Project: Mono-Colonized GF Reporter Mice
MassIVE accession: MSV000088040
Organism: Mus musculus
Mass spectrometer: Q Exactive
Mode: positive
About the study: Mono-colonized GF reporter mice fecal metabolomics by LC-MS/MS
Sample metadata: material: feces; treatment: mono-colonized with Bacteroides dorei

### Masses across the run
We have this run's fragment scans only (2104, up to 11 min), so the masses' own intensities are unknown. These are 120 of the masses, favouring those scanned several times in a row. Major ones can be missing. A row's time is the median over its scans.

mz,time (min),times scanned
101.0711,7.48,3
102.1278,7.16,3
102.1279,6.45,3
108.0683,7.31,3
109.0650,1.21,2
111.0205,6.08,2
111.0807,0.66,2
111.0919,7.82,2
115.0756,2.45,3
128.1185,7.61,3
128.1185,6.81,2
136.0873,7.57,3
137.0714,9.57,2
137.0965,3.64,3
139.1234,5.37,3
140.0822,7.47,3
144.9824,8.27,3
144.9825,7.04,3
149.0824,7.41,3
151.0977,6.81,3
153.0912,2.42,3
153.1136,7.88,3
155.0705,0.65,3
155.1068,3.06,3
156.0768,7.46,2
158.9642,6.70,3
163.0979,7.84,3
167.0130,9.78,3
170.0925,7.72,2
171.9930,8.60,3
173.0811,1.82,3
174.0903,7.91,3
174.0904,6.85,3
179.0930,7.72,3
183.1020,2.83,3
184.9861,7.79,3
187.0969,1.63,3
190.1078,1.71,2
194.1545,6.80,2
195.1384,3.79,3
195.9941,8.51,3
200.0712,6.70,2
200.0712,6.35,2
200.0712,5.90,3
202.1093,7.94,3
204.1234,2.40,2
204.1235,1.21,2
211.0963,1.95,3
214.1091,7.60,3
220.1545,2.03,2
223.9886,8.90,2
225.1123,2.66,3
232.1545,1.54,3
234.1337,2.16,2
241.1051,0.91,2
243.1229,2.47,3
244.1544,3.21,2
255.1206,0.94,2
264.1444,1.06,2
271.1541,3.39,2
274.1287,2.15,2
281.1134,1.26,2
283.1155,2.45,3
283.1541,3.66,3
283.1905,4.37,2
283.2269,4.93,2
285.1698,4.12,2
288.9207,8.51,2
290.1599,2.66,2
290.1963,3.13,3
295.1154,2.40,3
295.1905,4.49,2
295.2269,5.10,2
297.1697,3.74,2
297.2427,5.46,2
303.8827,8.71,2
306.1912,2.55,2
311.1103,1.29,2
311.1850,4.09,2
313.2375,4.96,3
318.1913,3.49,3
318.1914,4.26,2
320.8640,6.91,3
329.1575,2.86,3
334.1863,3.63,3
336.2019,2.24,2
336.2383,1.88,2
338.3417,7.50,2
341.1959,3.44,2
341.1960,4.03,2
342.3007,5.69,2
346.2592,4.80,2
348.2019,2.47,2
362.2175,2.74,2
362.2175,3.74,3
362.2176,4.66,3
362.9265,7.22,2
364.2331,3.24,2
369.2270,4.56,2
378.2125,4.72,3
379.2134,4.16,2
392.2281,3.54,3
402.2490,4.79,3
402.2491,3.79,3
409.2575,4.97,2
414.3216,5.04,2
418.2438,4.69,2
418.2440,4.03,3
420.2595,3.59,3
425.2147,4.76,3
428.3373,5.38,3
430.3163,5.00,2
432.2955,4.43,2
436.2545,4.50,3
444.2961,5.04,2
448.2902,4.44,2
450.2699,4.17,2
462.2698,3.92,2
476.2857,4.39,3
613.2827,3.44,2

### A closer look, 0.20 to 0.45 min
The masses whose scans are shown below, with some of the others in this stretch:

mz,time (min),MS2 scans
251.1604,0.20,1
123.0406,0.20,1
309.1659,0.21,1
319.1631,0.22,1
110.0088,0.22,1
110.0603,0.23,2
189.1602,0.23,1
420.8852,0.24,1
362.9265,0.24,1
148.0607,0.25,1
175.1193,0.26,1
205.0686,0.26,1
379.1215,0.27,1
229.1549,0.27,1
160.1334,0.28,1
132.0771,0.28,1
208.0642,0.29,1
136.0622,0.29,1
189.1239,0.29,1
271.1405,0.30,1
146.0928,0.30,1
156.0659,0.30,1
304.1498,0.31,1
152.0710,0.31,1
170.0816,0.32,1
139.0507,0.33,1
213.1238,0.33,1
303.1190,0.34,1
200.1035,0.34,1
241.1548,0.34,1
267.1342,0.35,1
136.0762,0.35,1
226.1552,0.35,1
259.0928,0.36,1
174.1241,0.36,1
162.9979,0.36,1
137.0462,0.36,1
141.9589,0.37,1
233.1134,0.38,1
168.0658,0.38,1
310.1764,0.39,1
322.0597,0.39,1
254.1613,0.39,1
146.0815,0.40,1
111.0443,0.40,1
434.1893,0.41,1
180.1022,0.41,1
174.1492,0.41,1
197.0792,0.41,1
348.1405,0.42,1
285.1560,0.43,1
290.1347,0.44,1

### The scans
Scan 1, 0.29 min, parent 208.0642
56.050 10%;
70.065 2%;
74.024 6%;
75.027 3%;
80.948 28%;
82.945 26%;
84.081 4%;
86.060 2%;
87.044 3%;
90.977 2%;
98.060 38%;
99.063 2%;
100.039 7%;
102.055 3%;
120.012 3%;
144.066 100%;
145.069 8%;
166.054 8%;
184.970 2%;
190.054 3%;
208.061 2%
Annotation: Tentatively N-Acetylmethionine sulfoxide, CC(=O)NC(CCS(C)=O)C(=O)O (C7H13NO4S, [M+H]+). Class: Carboxylic acids and derivatives.
Structure candidates for C7H13NO4S [M+H]+, most likely first: N-Acetylmethionine sulfoxide, CC(=O)NC(CCS(C)=O)C(=O)O, p=64% | not listed, p=36%
Peaks: m/z 56.050 C3H6N+ | m/z 74.024 C2H4NO2+ | m/z 98.060 C5H8NO+ | m/z 100.039 C4H6NO2+ | m/z 144.066 C6H10NO3+ (CH4OS lost) | m/z 166.054 C5H12NO3S+ (C2H2O lost)

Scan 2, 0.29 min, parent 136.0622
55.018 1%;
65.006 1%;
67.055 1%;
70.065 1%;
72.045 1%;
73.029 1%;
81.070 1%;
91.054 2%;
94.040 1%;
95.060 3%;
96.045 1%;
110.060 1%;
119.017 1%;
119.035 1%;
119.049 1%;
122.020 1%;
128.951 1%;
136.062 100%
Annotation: Ion formula probably C5H6N5+.

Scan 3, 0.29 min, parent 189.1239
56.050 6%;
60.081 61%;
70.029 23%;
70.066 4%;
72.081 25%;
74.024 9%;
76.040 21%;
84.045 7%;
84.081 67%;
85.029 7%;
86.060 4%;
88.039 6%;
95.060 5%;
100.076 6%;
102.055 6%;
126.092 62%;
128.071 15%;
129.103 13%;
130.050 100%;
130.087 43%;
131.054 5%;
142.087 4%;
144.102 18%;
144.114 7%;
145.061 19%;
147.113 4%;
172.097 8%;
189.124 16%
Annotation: Ion C8H17N2O3+, likely [M+H]+ of C8H16N2O3; structure open. Class: Carboxylic acids and derivatives.
Structure candidates for C8H16N2O3 [M+H]+, most likely first: N-alpha-acetyllysine, CC(=O)NC(CCCCN)C(=O)O, p=9% | CC(C)NC(=O)CCC(N)C(=O)O, p=3% | not listed, p=88%
Peaks: m/z 56.050 C3H6N+ | m/z 60.081 C3H10N+ | m/z 70.029 C3H4NO+ | m/z 70.066 C4H8N+ | m/z 72.081 C4H10N+ | m/z 74.024 C2H4NO2+ | m/z 76.040 C2H6NO2+ | m/z 84.045 C4H6NO+ | m/z 84.081 C5H10N+ | m/z 85.029 C4H5O2+ | m/z 86.060 C4H8NO+ | m/z 88.039 C3H6NO2+ | m/z 95.060 C5H7N2+ | m/z 100.076 C5H10NO+ (C3H7NO2 lost) | m/z 102.055 C4H8NO2+ (C4H9NO lost) | m/z 126.092 C7H12NO+ (CH5NO2 lost) | m/z 128.071 C6H10NO2+ (C2H7NO lost) | m/z 129.103 C6H13N2O+ (C2H4O2 lost) | m/z 130.050 C5H8NO3+ (C3H9N lost) | m/z 130.087 C6H12NO2+ (C2H5NO lost) | m/z 142.087 C7H12NO2+ (CH5NO lost) | m/z 144.102 C7H14NO2+ (CH3NO lost) | m/z 145.061 C5H9N2O3+ (C3H8 lost) | m/z 172.097 C8H14NO3+ (NH3 lost) | m/z 189.124 precursor

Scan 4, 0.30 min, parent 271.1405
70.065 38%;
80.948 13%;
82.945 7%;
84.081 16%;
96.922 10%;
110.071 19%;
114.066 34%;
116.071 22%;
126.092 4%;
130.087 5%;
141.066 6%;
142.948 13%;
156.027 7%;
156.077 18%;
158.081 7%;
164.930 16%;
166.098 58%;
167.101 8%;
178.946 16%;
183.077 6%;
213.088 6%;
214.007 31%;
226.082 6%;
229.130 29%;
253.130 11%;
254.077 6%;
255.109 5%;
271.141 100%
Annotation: Tentatively CC(=O)NC(CCCNc1nc(O)c(C)[nH]1)C(=O)O (C11H18N4O4, [M+H]+). Class: Carboxylic acids and derivatives.
Structure candidates for C11H18N4O4 [M+H]+, most likely first: CC(=O)NC(CCCNc1nc(O)c(C)[nH]1)C(=O)O, p=55% | not listed, p=45%
Peaks: m/z 70.065 C4H8N+ | m/z 84.081 C5H10N+ | m/z 110.071 C5H8N3+ | m/z 114.066 C4H8N3O+ | m/z 116.071 C5H10NO2+ | m/z 126.092 C7H12NO+ | m/z 130.087 C6H12NO2+ | m/z 141.066 C6H9N2O2+ | m/z 156.077 C6H10N3O2+ | m/z 158.081 C7H12NO3+ | m/z 166.098 C8H12N3O+ | m/z 183.077 C8H11N2O3+ (C3H8N2O lost) | m/z 213.088 C9H13N2O4+ (C2H6N2 lost) | m/z 226.082 C9H12N3O4+ (C2H7N lost) | m/z 229.130 C9H17N4O3+ (C2H2O lost) | m/z 253.130 C11H17N4O3+ (H2O lost) | m/z 255.109 C10H15N4O4+ (CH4 lost) | m/z 271.141 precursor

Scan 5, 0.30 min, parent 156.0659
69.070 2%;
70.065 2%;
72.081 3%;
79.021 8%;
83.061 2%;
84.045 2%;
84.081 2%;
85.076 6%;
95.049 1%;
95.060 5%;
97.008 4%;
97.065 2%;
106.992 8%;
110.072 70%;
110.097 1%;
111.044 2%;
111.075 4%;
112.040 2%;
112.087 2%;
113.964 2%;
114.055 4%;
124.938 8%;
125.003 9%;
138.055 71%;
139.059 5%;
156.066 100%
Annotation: Ion formula probably C7H10NO3+. The call may need more than this one scan.

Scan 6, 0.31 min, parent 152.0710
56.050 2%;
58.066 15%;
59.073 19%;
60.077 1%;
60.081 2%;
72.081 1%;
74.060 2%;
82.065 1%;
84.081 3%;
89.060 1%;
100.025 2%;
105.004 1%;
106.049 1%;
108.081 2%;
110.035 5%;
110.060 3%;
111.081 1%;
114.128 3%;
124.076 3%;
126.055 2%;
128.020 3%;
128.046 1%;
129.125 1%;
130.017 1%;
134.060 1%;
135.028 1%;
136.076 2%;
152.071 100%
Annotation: Ion formula probably C8H10NO2+.

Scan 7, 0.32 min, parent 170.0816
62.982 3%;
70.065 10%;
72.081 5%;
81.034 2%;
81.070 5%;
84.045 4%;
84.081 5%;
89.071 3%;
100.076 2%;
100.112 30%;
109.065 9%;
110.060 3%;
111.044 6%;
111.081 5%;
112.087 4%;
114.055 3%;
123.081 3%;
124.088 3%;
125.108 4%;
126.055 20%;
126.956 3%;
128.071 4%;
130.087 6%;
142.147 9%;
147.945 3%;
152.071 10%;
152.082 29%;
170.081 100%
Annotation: Ion formula probably C8H12NO3+.
Peaks: m/z 70.065 C4H8N+ | m/z 72.081 C4H10N+ (C4H2O3 lost) | m/z 81.034 C5H5O+ (C3H7NO2 lost) | m/z 81.070 C6H9+ (C2H3NO3 lost) | m/z 84.045 C4H6NO+ (C4H6O2 lost) | m/z 84.081 C5H10N+ (C3H2O3 lost) | m/z 100.076 C5H10NO+ (C3H2O2 lost) | m/z 109.065 C7H9O+ (CH3NO2 lost) | m/z 110.060 C6H8NO+ (C2H4O2 lost) | m/z 111.044 C6H7O2+ (C2H5NO lost) | m/z 111.081 C7H11O+ (CHNO2 lost) | m/z 114.055 C5H8NO2+ (C3H4O lost) | m/z 126.055 C6H8NO2+ (C2H4O lost) | m/z 128.071 C6H10NO2+ (C2H2O lost) | m/z 152.071 C8H10NO2+ (H2O lost) | m/z 170.081 precursor

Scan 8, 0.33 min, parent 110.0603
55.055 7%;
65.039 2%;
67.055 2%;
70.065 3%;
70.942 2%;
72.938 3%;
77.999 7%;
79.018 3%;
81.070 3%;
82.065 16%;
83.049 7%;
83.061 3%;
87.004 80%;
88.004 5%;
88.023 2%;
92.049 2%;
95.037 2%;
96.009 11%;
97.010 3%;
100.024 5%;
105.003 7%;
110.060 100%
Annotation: Ion formula probably C6H8NO+. A better scan would help confirm this.

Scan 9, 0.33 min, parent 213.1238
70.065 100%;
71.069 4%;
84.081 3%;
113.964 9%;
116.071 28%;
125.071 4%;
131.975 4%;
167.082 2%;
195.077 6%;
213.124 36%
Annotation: [M+H]+ of C10H16N2O3; probably Pro-Pro, O=C(O)C1CCCN1C(=O)C1CCCN1 or a near isomer. Class: Carboxylic acids and derivatives.
Peaks: m/z 70.065 C4H8N+ | m/z 116.071 C5H10NO2+ (C5H7NO lost) | m/z 213.124 precursor

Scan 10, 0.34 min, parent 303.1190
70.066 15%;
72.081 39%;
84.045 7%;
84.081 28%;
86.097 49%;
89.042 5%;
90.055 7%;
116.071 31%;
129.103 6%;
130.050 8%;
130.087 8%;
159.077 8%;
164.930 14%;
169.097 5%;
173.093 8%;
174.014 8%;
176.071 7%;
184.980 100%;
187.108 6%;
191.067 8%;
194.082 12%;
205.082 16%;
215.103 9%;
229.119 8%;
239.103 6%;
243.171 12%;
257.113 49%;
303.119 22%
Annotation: Ion C12H19N2O7+, likely [M+H]+ of C12H18N2O7; structure open.
Peaks: m/z 70.066 C4H8N+ | m/z 72.081 C4H10N+ | m/z 84.045 C4H6NO+ | m/z 84.081 C5H10N+ | m/z 86.097 C5H12N+ | m/z 90.055 C3H8NO2+ | m/z 116.071 C5H10NO2+ | m/z 129.103 C6H13N2O+ | m/z 130.050 C5H8NO3+ | m/z 130.087 C6H12NO2+ | m/z 159.077 C6H11N2O3+ | m/z 169.097 C8H13N2O2+ | m/z 173.093 C7H13N2O3+ | m/z 176.071 C10H10NO2+ | m/z 187.108 C8H15N2O3+ | m/z 191.067 C6H11N2O5+ | m/z 194.082 C10H12NO3+ | m/z 205.082 C7H13N2O5+ (C5H6O2 lost) | m/z 215.103 C9H15N2O4+ (C3H4O3 lost) | m/z 229.119 C10H17N2O4+ (C2H2O3 lost) | m/z 239.103 C11H15N2O4+ (CH2O2 + H2O lost) | m/z 257.113 C11H17N2O5+ (CH2O2 lost) | m/z 303.119 precursor

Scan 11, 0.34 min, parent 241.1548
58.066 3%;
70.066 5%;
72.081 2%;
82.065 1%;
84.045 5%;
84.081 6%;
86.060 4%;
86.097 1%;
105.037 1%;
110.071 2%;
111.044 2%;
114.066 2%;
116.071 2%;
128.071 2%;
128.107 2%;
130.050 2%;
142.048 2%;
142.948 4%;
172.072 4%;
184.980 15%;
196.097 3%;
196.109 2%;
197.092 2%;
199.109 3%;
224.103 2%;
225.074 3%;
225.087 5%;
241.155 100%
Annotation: Ion C12H21N2O3+, likely [M+H]+ of C12H20N2O3; structure open. A better scan would help confirm this.
Peaks: m/z 58.066 C3H8N+ | m/z 70.066 C4H8N+ | m/z 72.081 C4H10N+ | m/z 82.065 C5H8N+ | m/z 84.045 C4H6NO+ | m/z 84.081 C5H10N+ | m/z 86.060 C4H8NO+ | m/z 86.097 C5H12N+ | m/z 111.044 C6H7O2+ | m/z 116.071 C5H10NO2+ | m/z 128.071 C6H10NO2+ | m/z 128.107 C7H14NO+ | m/z 130.050 C5H8NO3+ | m/z 196.097 C10H14NO3+ (C2H7N lost) | m/z 197.092 C9H13N2O3+ (C3H8 lost) | m/z 199.109 C9H15N2O3+ (C3H6 lost) | m/z 241.155 precursor

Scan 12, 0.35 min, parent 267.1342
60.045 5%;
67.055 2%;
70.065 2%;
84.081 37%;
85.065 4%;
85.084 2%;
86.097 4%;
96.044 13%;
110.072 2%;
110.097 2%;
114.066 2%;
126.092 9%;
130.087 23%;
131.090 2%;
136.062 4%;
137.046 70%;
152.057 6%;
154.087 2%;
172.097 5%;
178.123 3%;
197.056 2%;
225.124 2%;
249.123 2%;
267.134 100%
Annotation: Ion formula C13H19N2O4+; adduct and structure open. Class: Carboxylic acids and derivatives. A better scan would help confirm this.
Structure candidates for C13H18N2O4 [M+H]+, most likely first: CC(=O)NC(CCCCn1ccc(=O)cc1)C(=O)O (in silico), p=10% | CC(=O)NC(CCCC[n+]1cccc(O)c1)C(=O)[O-] (in silico), p=3% | not listed, p=87%
Peaks: m/z 60.045 C2H6NO+ | m/z 84.081 C5H10N+ | m/z 85.065 C5H9O+ | m/z 86.097 C5H12N+ | m/z 96.044 C5H6NO+ | m/z 126.092 C7H12NO+ | m/z 130.087 C6H12NO2+ | m/z 172.097 C8H14NO3+ (C5H5NO lost) | m/z 178.123 C11H16NO+ (C2H3NO3 lost) | m/z 267.134 precursor

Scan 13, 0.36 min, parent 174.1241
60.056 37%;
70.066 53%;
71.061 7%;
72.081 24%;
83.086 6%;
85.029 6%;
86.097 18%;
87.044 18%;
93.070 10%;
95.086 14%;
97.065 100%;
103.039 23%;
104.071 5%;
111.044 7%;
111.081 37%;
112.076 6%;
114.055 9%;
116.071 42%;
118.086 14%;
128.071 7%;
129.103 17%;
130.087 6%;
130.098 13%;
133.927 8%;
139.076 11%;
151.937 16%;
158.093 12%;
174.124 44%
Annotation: Ion C7H16N3O2+, likely [M+H]+ of C7H15N3O2; structure open.
Peaks: m/z 70.066 C4H8N+ | m/z 71.061 C3H7N2+ | m/z 72.081 C4H10N+ | m/z 83.086 C6H11+ (CH5N3O2 lost) | m/z 85.029 C4H5O2+ (C3H11N3 lost) | m/z 86.097 C5H12N+ (C2H4N2O2 lost) | m/z 87.044 C4H7O2+ (C3H9N3 lost) | m/z 97.065 C6H9O+ (CH7N3O lost) | m/z 104.071 C4H10NO2+ (C3H6N2 lost) | m/z 112.076 C6H10NO+ (CH6N2O lost) | m/z 114.055 C5H8NO2+ (C2H8N2 lost) | m/z 116.071 C5H10NO2+ (C2H6N2 lost) | m/z 118.086 C5H12NO2+ (C2H4N2 lost) | m/z 128.071 C6H10NO2+ (CH6N2 lost) | m/z 129.103 C6H13N2O+ (CH3NO lost) | m/z 130.087 C6H12NO2+ (CH4N2 lost) | m/z 130.098 C5H12N3O+ (C2H4O lost) | m/z 158.093 C6H12N3O2+ (CH4 lost) | m/z 174.124 precursor

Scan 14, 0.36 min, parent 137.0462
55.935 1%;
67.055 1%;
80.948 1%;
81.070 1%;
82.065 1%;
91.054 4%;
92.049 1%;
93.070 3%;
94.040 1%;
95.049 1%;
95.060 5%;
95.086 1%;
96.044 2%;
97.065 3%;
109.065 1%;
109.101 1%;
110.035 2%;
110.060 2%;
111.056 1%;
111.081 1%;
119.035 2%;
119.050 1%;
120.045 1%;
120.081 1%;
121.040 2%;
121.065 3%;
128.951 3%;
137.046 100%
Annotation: Ion formula probably C5H5N4O+.

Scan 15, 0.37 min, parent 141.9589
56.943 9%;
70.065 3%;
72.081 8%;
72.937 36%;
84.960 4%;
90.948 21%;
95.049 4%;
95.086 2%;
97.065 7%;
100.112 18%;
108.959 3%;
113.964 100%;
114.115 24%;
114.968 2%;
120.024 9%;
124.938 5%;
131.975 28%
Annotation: Likely inorganic or metal-containing ion.

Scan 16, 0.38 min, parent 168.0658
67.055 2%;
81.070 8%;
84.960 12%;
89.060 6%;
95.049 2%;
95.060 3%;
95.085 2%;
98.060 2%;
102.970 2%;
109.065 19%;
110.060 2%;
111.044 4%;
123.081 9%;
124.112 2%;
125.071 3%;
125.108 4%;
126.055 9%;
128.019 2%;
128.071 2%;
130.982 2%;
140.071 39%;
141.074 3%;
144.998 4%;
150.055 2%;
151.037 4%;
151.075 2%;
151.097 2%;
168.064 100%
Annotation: Ranked ion formulas (unconfirmed): C8H10NO3+ 0.90. Top candidate: [M+H]+ of C8H9NO3. If C8H10NO3+: assigned ions: 150.055 C8H8NO2+, 140.071 C7H10NO2+, 126.055 C6H8NO2+, 111.044 C6H7O2+, 110.060 C6H8NO+, 109.065 C7H9O+, 98.060 C5H8NO+, 95.049 C6H7O+, 81.070 C6H9+, 67.055 C5H7+. Losses from the precursor: CO to 140.071, C2H2O to 126.055.

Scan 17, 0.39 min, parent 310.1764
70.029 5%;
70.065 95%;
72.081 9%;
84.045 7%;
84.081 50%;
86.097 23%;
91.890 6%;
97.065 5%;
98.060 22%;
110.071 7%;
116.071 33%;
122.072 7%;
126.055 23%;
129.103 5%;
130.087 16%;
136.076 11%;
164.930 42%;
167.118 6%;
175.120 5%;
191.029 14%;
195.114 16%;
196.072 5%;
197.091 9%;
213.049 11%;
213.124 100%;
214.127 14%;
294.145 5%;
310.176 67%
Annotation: [M+H]+ of C15H23N3O4; probably Pro-Pro-Pro, O=C(O)C1CCCN1C(=O)C1CCCN1C(=O)C1CCCN1 or a near isomer. Class: Polypeptides.
Peaks: m/z 70.029 C3H4NO+ | m/z 70.065 C4H8N+ | m/z 72.081 C4H10N+ | m/z 84.045 C4H6NO+ | m/z 84.081 C5H10N+ | m/z 86.097 C5H12N+ | m/z 97.065 C6H9O+ | m/z 98.060 C5H8NO+ | m/z 110.071 C5H8N3+ | m/z 116.071 C5H10NO2+ | m/z 122.072 C6H8N3+ | m/z 126.055 C6H8NO2+ | m/z 129.103 C6H13N2O+ | m/z 130.087 C6H12NO2+ | m/z 136.076 C8H10NO+ | m/z 167.118 C9H15N2O+ | m/z 195.114 C10H15N2O2+ | m/z 196.072 C8H10N3O3+ | m/z 213.124 C10H17N2O3+ (C5H7NO lost) | m/z 294.145 C14H20N3O4+ (CH4 lost) | m/z 310.176 precursor

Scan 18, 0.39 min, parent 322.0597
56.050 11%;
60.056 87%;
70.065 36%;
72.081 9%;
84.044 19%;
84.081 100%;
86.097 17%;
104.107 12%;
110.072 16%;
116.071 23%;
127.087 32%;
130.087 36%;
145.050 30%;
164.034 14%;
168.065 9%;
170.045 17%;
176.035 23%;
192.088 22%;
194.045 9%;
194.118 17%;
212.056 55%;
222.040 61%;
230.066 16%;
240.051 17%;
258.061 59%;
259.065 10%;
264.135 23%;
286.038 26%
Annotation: Losses from the precursor: 2 H2O to 286.038. By mass alone: 130.087 C6H12NO2+, 116.071 C5H10NO2+, 110.072 C5H8N3+, 104.107 C5H14NO+, 86.097 C5H12N+, 84.081 C5H10N+, 84.044 C4H6NO+, 72.081 C4H10N+, 70.065 C4H8N+, 56.050 C3H6N+.

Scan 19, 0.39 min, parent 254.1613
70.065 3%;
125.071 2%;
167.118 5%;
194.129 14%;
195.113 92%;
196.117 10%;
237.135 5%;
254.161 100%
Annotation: [M+H]+ of C11H19N5O2; a weak lead is Verpacamide A, NC(N)=NCCCC1NC(=O)C2CCCN2C1=O or something close to it. Class: Carboxylic acids and derivatives.
Peaks: m/z 167.118 C9H15N2O+ (C2H5N3O lost) | m/z 194.129 C10H16N3O+ (CH4N2O lost) | m/z 195.113 C10H15N2O2+ (CH5N3 lost) | m/z 237.135 C11H17N4O2+ (NH3 lost) | m/z 254.161 precursor

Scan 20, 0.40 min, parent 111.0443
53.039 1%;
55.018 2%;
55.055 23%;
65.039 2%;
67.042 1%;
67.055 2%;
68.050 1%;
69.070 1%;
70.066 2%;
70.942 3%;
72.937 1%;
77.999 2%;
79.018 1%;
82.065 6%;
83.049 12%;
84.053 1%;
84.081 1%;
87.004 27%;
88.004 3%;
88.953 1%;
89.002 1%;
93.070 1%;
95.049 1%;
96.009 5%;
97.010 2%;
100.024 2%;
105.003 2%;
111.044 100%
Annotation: Ion C6H7O2+, likely [M+H]+ of C6H6O2; structure open.

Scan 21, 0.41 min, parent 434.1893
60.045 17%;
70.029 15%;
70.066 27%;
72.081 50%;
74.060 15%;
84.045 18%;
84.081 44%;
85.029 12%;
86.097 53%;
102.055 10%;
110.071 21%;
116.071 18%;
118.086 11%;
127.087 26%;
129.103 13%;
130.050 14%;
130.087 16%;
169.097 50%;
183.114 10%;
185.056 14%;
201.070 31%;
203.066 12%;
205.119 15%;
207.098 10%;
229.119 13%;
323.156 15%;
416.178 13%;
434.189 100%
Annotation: Ion C17H32N5O4S2+, likely [M+H]+ of C17H31N5O4S2; structure open. A better scan would help confirm this.
Peaks: m/z 60.045 C2H6NO+ | m/z 70.029 C3H4NO+ | m/z 70.066 C4H8N+ | m/z 72.081 C4H10N+ | m/z 74.060 C3H8NO+ | m/z 84.045 C4H6NO+ | m/z 84.081 C5H10N+ | m/z 85.029 C4H5O2+ | m/z 86.097 C5H12N+ | m/z 102.055 C4H8NO2+ | m/z 110.071 C5H8N3+ | m/z 116.071 C5H10NO2+ | m/z 118.086 C5H12NO2+ | m/z 127.087 C6H11N2O+ | m/z 129.103 C6H13N2O+ | m/z 130.050 C5H8NO3+ | m/z 130.087 C6H12NO2+ | m/z 169.097 C8H13N2O2+ | m/z 183.114 C9H15N2O2+ | m/z 185.056 C7H9N2O4+ | m/z 203.066 C5H9N5O4+• | m/z 205.119 C8H17N2O4+ | m/z 207.098 C8H19N2S2+ | m/z 229.119 C10H17N2O4+ | m/z 323.156 C12H27N4O2S2+ | m/z 416.178 C17H30N5O3S2+ (H2O lost) | m/z 434.189 precursor

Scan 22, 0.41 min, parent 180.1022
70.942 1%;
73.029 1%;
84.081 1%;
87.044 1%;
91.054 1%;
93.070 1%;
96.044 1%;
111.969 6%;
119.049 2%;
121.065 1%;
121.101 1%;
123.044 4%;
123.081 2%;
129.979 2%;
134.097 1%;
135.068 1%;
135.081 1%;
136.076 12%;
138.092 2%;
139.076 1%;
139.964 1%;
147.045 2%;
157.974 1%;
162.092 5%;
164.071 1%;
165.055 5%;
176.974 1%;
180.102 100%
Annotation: Ion C10H14NO2+, likely [M+H]+ of C10H13NO2; structure open.
Structure candidates for C10H13NO2 [M+H]+, most likely first: fusaric acid, CCCCc1ccc(C(=O)O)nc1, p=6% | CC(O)=C1CC(=O)C2=C1CCCN2, p=5% | not listed, p=89%
Peaks: m/z 73.029 C3H5O2+ | m/z 84.081 C5H10N+ (C5H4O2 lost) | m/z 87.044 C4H7O2+ (C6H7N lost) | m/z 91.054 C7H7+ (C3H7NO2 lost) | m/z 93.070 C7H9+ (C3H5NO2 lost) | m/z 96.044 C5H6NO+ (C5H8O lost) | m/z 119.049 C8H7O+ (C2H7NO lost) | m/z 121.065 C8H9O+ (C2H5NO lost) | m/z 123.044 C7H7O2+ (C3H7N lost) | m/z 134.097 C9H12N+ (CH2O2 lost) | m/z 135.081 C9H11O+ (CH3NO lost) | m/z 136.076 C8H10NO+ (C2H4O lost) | m/z 138.092 C8H12NO+ (C2H2O lost) | m/z 139.076 C8H11O2+ (C2H3N lost) | m/z 162.092 C10H12NO+ (H2O lost) | m/z 164.071 C9H10NO2+ (CH4 lost) | m/z 180.102 precursor

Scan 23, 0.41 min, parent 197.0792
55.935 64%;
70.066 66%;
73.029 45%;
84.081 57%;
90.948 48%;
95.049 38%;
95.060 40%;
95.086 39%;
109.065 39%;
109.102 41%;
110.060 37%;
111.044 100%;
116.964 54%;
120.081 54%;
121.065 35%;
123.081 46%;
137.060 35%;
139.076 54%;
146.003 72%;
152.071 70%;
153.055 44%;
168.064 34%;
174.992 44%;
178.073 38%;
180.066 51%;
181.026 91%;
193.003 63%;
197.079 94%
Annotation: By mass alone: 153.055 C8H9O3+, 152.071 C8H10NO2+, 121.065 C8H9O+, 120.081 C8H10N+, 111.044 C6H7O2+, 109.065 C7H9O+, 95.086 C7H11+, 95.060 C5H7N2+, 95.049 C6H7O+, 73.029 C3H5O2+.

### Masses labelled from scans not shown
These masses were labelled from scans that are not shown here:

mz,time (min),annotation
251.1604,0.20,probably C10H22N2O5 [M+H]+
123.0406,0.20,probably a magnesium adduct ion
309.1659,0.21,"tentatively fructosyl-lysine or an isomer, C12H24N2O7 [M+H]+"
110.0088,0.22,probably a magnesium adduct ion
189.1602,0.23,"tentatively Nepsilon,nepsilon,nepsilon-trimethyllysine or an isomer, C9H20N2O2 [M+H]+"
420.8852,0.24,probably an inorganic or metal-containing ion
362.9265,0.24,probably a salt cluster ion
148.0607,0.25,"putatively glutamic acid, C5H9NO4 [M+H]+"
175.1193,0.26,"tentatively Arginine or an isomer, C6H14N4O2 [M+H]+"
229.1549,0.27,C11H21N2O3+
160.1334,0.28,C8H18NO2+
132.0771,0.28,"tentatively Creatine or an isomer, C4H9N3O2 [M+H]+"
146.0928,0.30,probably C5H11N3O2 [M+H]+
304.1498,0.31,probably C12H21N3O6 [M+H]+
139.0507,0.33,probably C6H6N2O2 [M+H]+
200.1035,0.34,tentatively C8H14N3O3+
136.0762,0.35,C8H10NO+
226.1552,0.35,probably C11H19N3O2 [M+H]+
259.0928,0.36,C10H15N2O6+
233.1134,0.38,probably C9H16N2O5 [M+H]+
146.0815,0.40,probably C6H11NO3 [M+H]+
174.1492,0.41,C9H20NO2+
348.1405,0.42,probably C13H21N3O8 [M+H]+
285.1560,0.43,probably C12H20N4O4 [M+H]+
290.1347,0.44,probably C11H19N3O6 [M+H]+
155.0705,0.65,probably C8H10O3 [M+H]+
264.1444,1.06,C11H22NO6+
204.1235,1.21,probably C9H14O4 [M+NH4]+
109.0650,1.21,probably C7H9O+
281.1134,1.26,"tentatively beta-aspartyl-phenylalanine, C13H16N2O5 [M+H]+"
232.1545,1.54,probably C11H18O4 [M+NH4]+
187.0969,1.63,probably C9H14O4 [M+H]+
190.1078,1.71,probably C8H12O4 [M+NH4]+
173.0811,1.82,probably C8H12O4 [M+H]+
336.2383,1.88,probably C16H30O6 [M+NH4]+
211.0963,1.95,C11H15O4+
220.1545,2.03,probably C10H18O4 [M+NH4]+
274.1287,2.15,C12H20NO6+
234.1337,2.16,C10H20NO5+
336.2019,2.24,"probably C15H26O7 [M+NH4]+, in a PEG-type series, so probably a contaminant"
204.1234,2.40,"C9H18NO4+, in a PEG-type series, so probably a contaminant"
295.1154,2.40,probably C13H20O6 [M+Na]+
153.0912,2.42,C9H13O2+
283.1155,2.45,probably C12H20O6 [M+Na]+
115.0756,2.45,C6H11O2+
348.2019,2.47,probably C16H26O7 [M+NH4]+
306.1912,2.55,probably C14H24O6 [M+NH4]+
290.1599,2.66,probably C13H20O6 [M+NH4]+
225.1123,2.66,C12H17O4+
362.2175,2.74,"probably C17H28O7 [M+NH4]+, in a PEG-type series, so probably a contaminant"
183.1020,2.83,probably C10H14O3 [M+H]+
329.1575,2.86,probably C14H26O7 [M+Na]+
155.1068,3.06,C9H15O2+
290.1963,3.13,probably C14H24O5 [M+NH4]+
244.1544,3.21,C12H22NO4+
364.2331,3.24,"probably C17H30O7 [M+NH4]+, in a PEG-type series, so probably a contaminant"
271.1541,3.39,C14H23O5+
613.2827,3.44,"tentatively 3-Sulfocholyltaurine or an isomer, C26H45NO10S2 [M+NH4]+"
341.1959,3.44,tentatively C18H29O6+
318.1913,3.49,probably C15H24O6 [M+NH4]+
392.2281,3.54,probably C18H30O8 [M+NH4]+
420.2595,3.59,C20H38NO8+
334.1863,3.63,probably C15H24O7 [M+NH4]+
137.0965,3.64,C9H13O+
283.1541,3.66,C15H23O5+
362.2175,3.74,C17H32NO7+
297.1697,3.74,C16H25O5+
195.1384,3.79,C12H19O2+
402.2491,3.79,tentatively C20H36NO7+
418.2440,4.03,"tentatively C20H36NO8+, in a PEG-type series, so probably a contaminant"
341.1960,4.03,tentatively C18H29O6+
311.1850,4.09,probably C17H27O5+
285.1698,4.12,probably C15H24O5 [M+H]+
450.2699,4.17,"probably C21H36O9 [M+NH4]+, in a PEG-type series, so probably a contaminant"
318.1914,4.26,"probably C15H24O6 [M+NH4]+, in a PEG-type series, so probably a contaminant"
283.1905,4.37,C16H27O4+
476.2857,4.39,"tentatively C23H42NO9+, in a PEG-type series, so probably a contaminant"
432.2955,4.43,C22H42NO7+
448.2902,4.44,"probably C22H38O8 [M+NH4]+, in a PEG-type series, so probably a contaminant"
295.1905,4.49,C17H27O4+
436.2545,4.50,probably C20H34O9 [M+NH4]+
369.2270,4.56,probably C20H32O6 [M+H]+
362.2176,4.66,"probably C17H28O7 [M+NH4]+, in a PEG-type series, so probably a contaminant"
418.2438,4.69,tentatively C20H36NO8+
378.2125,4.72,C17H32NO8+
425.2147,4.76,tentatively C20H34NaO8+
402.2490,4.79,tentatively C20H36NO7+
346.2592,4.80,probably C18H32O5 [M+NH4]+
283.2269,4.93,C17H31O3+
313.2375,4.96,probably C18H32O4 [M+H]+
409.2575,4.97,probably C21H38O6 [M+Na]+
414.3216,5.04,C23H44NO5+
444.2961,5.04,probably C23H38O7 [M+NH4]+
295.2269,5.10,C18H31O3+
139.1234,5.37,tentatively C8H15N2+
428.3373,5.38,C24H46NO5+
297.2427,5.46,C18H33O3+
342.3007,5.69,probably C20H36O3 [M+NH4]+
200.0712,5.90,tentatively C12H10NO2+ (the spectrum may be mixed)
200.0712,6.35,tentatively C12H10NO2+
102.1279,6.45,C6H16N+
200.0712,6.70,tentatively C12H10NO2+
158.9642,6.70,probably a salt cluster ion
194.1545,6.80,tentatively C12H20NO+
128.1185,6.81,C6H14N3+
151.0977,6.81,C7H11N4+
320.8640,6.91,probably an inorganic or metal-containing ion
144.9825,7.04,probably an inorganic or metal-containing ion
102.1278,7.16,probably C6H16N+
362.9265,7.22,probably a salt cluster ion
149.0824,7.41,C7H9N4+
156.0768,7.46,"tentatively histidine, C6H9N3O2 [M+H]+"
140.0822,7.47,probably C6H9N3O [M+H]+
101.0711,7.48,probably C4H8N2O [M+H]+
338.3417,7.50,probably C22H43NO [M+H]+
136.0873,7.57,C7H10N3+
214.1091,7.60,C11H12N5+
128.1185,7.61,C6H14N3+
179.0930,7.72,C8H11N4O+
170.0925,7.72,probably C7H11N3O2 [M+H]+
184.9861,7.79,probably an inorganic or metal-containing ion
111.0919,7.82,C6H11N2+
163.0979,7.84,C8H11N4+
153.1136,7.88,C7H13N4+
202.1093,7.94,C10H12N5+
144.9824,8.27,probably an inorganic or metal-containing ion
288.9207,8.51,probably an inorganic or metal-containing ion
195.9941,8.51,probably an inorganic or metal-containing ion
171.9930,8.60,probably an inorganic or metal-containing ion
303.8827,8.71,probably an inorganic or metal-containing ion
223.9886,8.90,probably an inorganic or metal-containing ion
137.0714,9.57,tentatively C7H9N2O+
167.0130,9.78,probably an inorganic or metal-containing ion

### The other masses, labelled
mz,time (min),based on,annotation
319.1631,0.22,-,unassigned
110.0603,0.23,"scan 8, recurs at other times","tentatively C6H8NO+ (perhaps background, or a peak's tail)"
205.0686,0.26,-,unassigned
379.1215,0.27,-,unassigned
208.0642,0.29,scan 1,"tentatively N-Acetylmethionine sulfoxide, C7H13NO4S [M+H]+"
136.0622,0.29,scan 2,tentatively C5H6N5+
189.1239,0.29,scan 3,probably C8H16N2O3 [M+H]+
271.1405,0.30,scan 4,"tentatively CC(=O)NC(CCCNc1nc(O)c(C)[nH]1)C(=O)O, C11H18N4O4 [M+H]+"
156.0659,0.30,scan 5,tentatively C7H10NO3+
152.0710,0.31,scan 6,tentatively C8H10NO2+
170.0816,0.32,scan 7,tentatively C8H12NO3+
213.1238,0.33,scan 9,"likely Pro-Pro or an isomer, C10H16N2O3 [M+H]+"
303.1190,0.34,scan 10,probably C12H18N2O7 [M+H]+
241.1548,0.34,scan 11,probably C12H20N2O3 [M+H]+
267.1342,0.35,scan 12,probably C13H19N2O4+
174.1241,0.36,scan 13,probably C7H15N3O2 [M+H]+
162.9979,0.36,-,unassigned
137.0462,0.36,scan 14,tentatively C5H5N4O+
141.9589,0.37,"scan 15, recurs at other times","probably an inorganic or metal-containing ion (perhaps background, or a peak's tail)"
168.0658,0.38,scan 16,unassigned
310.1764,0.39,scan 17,"likely Pro-Pro-Pro or an isomer, C15H23N3O4 [M+H]+"
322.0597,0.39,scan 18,unassigned
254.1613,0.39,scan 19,"tentatively Verpacamide A or an isomer, C11H19N5O2 [M+H]+"
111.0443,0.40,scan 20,probably C6H6O2 [M+H]+
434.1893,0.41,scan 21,probably C17H31N5O4S2 [M+H]+
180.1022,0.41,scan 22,probably C10H13NO2 [M+H]+
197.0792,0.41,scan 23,unassigned
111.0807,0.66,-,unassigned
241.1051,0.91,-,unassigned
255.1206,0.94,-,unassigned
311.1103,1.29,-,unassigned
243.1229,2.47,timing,probably [M+H-H2O]+ of the molecule that gives 283.1155 (C12H20O6)
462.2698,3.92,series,"probably an ethoxylated polymer, one of a series with steps of C2H4O"
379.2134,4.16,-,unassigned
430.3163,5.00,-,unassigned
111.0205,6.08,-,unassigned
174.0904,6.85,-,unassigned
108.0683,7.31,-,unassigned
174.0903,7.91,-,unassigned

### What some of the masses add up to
- At 2.45 min, 2 masses probably come from one molecule, C12H20O6: 283.1155 [M+Na]+ and 243.1229 [M+H-H2O]+.